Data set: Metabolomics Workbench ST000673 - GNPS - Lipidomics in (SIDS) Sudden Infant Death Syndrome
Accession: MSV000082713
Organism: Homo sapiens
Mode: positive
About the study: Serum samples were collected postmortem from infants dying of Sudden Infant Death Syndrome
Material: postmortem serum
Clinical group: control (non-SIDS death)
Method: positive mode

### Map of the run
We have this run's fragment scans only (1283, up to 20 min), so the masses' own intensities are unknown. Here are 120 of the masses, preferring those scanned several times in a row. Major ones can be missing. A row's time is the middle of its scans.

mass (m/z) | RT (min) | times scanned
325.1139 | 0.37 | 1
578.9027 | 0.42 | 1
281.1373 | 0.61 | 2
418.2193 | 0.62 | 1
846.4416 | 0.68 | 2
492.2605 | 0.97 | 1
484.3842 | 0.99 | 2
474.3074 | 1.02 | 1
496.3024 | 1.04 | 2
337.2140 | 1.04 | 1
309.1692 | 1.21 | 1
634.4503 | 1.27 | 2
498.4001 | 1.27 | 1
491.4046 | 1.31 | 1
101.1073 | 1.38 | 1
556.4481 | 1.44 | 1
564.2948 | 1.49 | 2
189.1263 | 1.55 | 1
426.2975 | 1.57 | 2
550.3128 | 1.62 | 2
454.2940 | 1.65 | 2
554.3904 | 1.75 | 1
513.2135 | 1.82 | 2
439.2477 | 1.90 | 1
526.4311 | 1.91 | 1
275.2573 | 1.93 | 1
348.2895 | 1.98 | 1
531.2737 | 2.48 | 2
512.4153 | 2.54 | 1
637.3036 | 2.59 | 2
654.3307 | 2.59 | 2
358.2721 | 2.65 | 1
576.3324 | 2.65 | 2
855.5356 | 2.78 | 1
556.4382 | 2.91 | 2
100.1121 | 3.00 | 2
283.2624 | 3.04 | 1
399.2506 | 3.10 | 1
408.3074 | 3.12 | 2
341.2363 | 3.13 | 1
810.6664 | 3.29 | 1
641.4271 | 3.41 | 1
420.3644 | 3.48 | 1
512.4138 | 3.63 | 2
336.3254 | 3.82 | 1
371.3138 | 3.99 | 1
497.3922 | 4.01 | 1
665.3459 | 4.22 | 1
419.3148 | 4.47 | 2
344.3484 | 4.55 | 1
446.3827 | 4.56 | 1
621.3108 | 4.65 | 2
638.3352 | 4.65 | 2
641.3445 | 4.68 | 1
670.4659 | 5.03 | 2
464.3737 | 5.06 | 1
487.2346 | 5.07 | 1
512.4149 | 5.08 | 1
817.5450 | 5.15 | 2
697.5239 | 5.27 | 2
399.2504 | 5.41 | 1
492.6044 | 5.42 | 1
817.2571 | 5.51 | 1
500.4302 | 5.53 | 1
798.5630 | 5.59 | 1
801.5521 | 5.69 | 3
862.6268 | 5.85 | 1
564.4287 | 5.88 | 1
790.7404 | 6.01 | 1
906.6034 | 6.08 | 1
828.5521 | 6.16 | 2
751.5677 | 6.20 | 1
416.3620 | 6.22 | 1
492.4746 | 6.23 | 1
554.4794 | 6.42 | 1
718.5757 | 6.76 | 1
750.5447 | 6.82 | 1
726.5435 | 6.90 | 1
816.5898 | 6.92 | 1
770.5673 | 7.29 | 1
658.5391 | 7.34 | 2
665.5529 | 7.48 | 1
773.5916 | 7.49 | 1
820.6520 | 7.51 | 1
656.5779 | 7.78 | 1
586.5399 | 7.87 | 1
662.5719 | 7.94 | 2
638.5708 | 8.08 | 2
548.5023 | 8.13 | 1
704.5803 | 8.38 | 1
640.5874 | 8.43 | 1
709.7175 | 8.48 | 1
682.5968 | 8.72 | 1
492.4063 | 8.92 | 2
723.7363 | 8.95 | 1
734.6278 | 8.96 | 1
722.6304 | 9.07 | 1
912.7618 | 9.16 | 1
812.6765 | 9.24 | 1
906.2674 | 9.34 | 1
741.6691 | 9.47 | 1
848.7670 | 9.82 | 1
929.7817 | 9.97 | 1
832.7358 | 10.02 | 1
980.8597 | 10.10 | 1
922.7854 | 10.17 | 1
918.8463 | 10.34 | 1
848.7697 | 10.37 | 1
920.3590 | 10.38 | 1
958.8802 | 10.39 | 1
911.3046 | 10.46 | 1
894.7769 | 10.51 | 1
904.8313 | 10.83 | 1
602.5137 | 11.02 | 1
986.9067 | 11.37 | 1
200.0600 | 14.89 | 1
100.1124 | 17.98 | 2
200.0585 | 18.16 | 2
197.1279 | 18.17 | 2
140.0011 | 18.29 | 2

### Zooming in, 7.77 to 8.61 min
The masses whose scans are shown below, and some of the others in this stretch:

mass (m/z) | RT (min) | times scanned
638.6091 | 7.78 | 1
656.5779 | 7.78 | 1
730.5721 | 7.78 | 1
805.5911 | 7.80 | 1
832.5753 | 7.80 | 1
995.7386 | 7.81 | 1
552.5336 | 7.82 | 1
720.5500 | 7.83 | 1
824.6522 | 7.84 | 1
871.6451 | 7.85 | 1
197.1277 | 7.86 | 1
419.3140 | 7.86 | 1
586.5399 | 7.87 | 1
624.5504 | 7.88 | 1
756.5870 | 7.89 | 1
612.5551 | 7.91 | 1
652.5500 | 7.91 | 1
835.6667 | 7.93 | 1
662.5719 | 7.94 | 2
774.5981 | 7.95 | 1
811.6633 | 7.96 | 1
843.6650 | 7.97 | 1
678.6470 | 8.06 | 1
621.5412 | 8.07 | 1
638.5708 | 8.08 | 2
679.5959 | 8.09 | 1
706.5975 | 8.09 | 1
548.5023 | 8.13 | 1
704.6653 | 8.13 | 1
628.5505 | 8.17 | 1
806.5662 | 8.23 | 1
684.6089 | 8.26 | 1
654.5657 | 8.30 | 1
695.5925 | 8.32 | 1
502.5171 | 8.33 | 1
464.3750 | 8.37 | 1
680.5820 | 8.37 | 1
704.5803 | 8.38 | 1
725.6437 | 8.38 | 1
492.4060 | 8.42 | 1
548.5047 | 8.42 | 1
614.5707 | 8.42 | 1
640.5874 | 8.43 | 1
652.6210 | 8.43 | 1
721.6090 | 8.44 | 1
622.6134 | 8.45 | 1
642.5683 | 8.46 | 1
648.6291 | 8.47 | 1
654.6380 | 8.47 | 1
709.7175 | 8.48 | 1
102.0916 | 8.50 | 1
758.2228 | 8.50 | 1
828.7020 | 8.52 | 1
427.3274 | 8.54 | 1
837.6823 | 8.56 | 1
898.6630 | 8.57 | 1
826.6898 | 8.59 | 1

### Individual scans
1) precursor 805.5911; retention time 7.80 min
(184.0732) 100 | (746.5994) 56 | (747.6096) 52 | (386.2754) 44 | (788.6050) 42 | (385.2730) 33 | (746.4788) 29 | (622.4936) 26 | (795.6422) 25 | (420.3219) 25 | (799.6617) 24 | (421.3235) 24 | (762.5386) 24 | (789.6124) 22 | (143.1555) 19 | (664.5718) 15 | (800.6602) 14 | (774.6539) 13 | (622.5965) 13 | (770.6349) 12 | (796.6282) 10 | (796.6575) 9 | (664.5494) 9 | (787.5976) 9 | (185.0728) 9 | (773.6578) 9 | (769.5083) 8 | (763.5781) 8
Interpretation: Best ion formula, uncertain: C47H83NO7P+. The selected precursor is its M+1 isotope peak.

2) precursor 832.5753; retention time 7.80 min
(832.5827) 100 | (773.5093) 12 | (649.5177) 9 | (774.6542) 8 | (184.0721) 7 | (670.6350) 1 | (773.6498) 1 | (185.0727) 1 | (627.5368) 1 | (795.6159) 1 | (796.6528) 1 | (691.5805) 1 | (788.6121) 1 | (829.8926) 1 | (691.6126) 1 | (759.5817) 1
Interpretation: Likely formula C46H84NO8P ([M+Na]+, ion C46H84NNaO8P+). Likely class: Glycerophospholipids.
Peak formulas, by exact mass: m/z 627.5368 C41H71O4+; m/z 691.5805 C43H80O4P+; m/z 691.6126 C44H84O3P+; m/z 773.5093 C43H75NaO8P+; m/z 832.5827 C46H84NNaO8P+ (precursor)

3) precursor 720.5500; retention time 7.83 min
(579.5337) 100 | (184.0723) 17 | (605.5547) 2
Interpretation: Composition C39H79NO8P+; not identified further. Likely class: Glycerophospholipids.
Peak formulas, by exact mass: m/z 184.0723 C5H15NO4P+; m/z 579.5337 C37H71O4+

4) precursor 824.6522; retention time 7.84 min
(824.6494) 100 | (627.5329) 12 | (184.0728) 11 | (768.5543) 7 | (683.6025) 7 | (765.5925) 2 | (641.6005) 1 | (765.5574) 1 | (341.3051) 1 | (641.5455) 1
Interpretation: [M+H]+ of PC O-40:4, C48H90NO7P (rule-based lipid annotation).
Peak formulas, by exact mass: m/z 184.0728 C5H15NO4P+; m/z 341.3051 C21H41O3+; m/z 627.5329 C41H71O4+; m/z 824.6494 C48H91NO7P+ (precursor)

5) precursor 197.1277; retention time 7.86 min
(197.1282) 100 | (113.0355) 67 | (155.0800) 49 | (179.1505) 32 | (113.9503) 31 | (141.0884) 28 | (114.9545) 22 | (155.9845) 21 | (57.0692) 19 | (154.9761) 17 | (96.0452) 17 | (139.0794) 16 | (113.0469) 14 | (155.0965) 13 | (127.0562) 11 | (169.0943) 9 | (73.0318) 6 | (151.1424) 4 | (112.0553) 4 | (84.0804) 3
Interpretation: Best ion formula, uncertain: C10H17N2O2+. The call may need more than this one scan.

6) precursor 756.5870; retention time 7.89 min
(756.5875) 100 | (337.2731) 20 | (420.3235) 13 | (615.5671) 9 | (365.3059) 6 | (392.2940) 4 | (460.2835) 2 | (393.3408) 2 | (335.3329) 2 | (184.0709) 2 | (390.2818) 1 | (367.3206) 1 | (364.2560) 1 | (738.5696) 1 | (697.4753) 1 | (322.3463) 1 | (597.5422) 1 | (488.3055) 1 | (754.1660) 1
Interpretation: Composition C43H83NO7P+; not identified further. Likely class: Glycerophospholipids.
Peak formulas, by exact mass: m/z 337.2731 C21H37O3+; m/z 365.3059 C23H41O3+; m/z 367.3206 C23H43O3+; m/z 420.3235 C22H47NO4P+; m/z 460.2835 C23H43NO6P+; m/z 756.5875 C43H83NO7P+ (precursor)

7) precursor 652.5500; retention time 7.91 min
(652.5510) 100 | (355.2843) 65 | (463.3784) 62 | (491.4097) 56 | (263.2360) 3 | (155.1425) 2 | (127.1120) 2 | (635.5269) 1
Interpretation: Lipid: TG 36:2 (C39H70O6, [M+NH4]+).
Peak formulas, by exact mass: m/z 263.2360 C18H31O+; m/z 355.2843 C21H39O4+; m/z 463.3784 C29H51O4+; m/z 491.4097 C31H55O4+; m/z 652.5510 C39H74NO6+ (precursor)

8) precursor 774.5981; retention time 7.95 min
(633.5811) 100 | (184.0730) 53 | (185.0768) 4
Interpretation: Composition C43H85NO8P+; not identified further. Likely class: Glycerophospholipids.
Peak formulas, by exact mass: m/z 184.0730 C5H15NO4P+; m/z 633.5811 C41H77O4+

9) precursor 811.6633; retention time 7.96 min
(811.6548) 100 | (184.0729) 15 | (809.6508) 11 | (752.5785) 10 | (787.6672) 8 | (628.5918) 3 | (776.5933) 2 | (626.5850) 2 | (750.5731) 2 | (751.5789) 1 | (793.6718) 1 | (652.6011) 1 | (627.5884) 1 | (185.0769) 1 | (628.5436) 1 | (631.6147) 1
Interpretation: Level 3: SM 42:3;O2 | C47H91N2O6P | [M+H]+. Only the total of carbons and double bonds is known.
Peak formulas, by exact mass: m/z 184.0729 C5H15NO4P+; m/z 626.5850 C42H76NO2+; m/z 627.5884 C46H75+; m/z 628.5436 C37H75NO4P+; m/z 652.6011 C44H78NO2+

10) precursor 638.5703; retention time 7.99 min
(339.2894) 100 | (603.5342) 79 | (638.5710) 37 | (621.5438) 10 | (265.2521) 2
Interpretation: Likely formula C39H72O5 ([M+NH4]+, ion C39H76NO5+). Likely class: Glycerolipids.
Peak formulas, by exact mass: m/z 339.2894 C21H39O3+; m/z 603.5342 C39H71O4+; m/z 621.5438 C39H73O5+; m/z 638.5710 C39H76NO5+ (precursor)

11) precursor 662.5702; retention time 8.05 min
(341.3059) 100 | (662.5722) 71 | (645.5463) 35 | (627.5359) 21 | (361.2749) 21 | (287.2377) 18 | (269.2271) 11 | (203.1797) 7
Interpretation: diacylglycerol; DG 18:0_20:4; C41H72O5; [M+NH4]+.
Peak formulas, by exact mass: m/z 203.1797 C15H23+; m/z 269.2271 C20H29+; m/z 287.2377 C20H31O+; m/z 341.3059 C21H41O3+; m/z 361.2749 C23H37O3+; m/z 627.5359 C41H71O4+; m/z 645.5463 C41H73O5+; m/z 662.5722 C41H76NO5+ (precursor)

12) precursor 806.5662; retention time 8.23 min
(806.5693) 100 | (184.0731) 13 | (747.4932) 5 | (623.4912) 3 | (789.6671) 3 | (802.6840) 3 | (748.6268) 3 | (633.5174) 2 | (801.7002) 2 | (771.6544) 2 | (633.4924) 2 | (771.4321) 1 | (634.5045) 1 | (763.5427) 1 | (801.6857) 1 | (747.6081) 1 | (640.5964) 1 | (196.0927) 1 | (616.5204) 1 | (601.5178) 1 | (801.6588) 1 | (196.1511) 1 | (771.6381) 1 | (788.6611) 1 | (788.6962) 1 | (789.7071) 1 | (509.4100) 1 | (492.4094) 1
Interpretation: Likely formula C46H80NO8P ([M+H]+, ion C46H81NO8P+). Likely class: Glycerophospholipids.
Peak formulas, by exact mass: m/z 184.0731 C5H15NO4P+; m/z 509.4100 C31H58O3P+; m/z 601.5178 C39H69O4+; m/z 747.4932 C43H72O8P+; m/z 806.5693 C46H81NO8P+ (precursor)

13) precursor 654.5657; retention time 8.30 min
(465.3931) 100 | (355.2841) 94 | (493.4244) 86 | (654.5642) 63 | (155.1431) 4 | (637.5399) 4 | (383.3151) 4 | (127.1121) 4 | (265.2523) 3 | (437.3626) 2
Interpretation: triacylglycerol; TG 36:1; C39H72O6; [M+NH4]+. Sum composition; the individual chains are not resolved.
Peak formulas, by exact mass: m/z 155.1431 C10H19O+; m/z 355.2841 C21H39O4+; m/z 465.3931 C29H53O4+; m/z 493.4244 C31H57O4+; m/z 654.5642 C39H76NO6+ (precursor)

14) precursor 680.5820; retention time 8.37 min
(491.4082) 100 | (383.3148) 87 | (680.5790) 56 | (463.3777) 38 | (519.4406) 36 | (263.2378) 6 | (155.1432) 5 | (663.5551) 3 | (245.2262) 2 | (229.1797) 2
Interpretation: [M+NH4]+ of TG 38:2, C41H74O6 (rule-based lipid annotation).
Peak formulas, by exact mass: m/z 155.1432 C10H19O+; m/z 263.2378 C18H31O+; m/z 383.3148 C23H43O4+; m/z 463.3777 C29H51O4+; m/z 491.4082 C31H55O4+; m/z 519.4406 C33H59O4+; m/z 680.5790 C41H78NO6+ (precursor)

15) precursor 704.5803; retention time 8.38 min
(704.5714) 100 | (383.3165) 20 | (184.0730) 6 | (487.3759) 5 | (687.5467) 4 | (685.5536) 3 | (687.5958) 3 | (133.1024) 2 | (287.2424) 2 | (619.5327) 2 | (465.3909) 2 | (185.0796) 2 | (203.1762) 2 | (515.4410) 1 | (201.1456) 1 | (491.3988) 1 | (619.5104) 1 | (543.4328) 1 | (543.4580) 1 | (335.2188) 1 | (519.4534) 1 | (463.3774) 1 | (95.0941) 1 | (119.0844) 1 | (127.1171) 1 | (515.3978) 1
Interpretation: triacylglycerol; TG 40:4; C43H74O6; [M+NH4]+.
Peak formulas, by exact mass: m/z 383.3165 C23H43O4+; m/z 487.3759 C31H51O4+; m/z 619.5104 C42H67O3+

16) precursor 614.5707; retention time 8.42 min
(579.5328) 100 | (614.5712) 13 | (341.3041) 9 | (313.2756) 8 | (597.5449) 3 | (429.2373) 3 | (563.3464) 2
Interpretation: Best ion formula, uncertain: C37H76NO5+.
Peak formulas, by exact mass: m/z 341.3041 C21H41O3+; m/z 579.5328 C37H71O4+; m/z 614.5712 C37H76NO5+ (precursor)

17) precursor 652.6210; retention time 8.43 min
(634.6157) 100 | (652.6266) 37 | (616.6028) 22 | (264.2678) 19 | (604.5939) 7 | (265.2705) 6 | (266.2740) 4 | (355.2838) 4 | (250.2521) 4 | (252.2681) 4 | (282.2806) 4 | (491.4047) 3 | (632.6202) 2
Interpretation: Likely formula C41H81NO4 ([M+H]+, ion C41H82NO4+). Likely class: Sphingolipids.
Peak formulas, by exact mass: m/z 250.2521 C17H32N+; m/z 252.2681 C17H34N+; m/z 264.2678 C18H34N+; m/z 355.2838 C21H39O4+; m/z 616.6028 C41H78NO2+; m/z 634.6157 C41H80NO3+; m/z 652.6266 C41H82NO4+ (precursor)

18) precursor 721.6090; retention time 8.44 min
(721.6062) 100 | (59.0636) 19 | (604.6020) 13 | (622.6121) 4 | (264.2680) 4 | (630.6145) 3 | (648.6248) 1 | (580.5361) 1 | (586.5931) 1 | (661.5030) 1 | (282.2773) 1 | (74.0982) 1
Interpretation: Best ion formula, uncertain: C43H81N2O6+. This ion alone may not settle the call.

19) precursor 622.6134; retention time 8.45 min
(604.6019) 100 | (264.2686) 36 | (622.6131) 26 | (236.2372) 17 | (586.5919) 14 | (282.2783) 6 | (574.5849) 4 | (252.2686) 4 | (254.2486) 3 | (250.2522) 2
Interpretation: ceramide; Cer 40:1;O2; C40H79NO3; [M+H]+.
Peak formulas, by exact mass: m/z 236.2372 C16H30N+; m/z 264.2686 C18H34N+; m/z 282.2783 C18H36NO+; m/z 586.5919 C40H76NO+; m/z 604.6019 C40H78NO2+; m/z 622.6131 C40H80NO3+ (precursor)

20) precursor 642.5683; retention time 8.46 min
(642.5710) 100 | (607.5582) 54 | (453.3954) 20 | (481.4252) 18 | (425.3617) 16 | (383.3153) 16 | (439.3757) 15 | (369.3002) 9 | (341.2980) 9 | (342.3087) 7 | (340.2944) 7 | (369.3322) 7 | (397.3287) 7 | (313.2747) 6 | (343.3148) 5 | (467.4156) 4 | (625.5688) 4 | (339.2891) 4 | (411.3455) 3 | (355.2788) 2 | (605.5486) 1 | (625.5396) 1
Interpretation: Lipid: TG 35:0 (C38H72O6, [M+NH4]+).
Peak formulas, by exact mass: m/z 313.2747 C19H37O3+; m/z 339.2891 C21H39O3+; m/z 369.3002 C22H41O4+; m/z 383.3153 C23H43O4+; m/z 411.3455 C25H47O4+; m/z 425.3617 C26H49O4+; m/z 439.3757 C27H51O4+; m/z 453.3954 C28H53O4+; m/z 481.4252 C30H57O4+; m/z 642.5710 C38H76NO6+ (precursor)

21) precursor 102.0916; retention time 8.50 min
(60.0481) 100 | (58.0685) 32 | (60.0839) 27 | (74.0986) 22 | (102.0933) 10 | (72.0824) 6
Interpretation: Best ion formula, uncertain: C5H12NO+.

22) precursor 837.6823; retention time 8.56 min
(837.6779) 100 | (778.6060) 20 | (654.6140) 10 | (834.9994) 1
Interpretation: Lipid SM 42:1;O2 (C47H95N2O6P, [M+Na]+); chains and positions are not fixed.
Peak formulas, by exact mass: m/z 654.6140 C42H81NNaO2+; m/z 778.6060 C44H86NNaO6P+; m/z 837.6779 C47H95N2NaO6P+ (precursor)

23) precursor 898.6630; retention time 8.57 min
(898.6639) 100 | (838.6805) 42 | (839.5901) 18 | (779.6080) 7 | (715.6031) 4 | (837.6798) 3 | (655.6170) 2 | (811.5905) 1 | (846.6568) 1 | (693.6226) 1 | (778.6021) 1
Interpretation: Likely formula C52H94NO7P ([M+Na]+, ion C52H94NNaO7P+). Likely class: Glycerophospholipids.
Peak formulas, by exact mass: m/z 839.5901 C49H85NaO7P+; m/z 898.6639 C52H94NNaO7P+ (precursor)

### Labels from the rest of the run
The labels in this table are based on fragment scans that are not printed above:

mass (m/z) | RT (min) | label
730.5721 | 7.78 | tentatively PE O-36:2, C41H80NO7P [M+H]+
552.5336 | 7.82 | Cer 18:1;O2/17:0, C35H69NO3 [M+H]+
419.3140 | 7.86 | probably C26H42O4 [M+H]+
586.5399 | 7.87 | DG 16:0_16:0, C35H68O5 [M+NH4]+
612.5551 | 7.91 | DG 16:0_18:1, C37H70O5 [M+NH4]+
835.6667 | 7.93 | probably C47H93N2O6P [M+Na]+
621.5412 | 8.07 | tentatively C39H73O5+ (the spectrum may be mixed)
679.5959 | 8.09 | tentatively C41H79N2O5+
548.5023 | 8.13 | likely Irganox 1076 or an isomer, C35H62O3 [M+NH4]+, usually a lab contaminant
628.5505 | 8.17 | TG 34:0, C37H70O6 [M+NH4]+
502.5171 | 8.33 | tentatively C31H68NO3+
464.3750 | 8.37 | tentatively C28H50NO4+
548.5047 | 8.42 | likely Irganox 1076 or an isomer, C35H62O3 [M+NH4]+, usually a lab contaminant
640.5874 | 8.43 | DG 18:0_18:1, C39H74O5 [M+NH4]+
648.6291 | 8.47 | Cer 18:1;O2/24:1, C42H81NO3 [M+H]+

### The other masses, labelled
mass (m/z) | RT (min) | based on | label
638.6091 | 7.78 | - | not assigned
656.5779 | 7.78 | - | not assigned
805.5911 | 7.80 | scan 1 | perhaps an isotope peak of C47H83NO7P+
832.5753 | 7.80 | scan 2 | probably C46H84NO8P [M+Na]+
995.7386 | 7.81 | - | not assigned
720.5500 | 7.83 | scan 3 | C39H79NO8P+
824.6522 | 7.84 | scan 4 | PC O-40:4, C48H90NO7P [M+H]+
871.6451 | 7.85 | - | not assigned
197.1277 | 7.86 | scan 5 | tentatively C10H17N2O2+
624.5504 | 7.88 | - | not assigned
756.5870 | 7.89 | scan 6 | C43H83NO7P+
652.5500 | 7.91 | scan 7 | TG 36:2, C39H70O6 [M+NH4]+
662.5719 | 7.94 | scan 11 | DG 18:0_20:4, C41H72O5 [M+NH4]+
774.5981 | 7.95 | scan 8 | C43H85NO8P+
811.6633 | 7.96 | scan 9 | SM 42:3;O2, C47H91N2O6P [M+H]+
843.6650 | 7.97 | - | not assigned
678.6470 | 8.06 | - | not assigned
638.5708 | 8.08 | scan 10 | probably C39H72O5 [M+NH4]+
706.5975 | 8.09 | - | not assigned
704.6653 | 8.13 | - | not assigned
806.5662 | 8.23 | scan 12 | probably C46H80NO8P [M+H]+
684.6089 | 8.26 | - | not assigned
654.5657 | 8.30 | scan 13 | TG 36:1, C39H72O6 [M+NH4]+
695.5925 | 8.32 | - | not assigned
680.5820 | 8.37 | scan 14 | TG 38:2, C41H74O6 [M+NH4]+
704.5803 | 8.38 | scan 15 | TG 40:4, C43H74O6 [M+NH4]+
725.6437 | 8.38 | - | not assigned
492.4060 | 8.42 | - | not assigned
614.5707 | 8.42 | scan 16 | tentatively C37H76NO5+
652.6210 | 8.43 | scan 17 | probably C41H81NO4 [M+H]+
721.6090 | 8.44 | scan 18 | tentatively C43H81N2O6+
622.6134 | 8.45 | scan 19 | Cer 40:1;O2, C40H79NO3 [M+H]+
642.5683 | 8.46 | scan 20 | TG 35:0, C38H72O6 [M+NH4]+
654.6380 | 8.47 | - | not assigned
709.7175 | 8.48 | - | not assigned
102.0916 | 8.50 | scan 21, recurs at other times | tentatively C5H12NO+ (perhaps background, or a peak's tail)
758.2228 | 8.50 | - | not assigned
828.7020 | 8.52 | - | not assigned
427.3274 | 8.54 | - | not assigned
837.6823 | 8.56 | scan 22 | SM 42:1;O2, C47H95N2O6P [M+Na]+
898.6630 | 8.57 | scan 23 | probably C52H94NO7P [M+Na]+
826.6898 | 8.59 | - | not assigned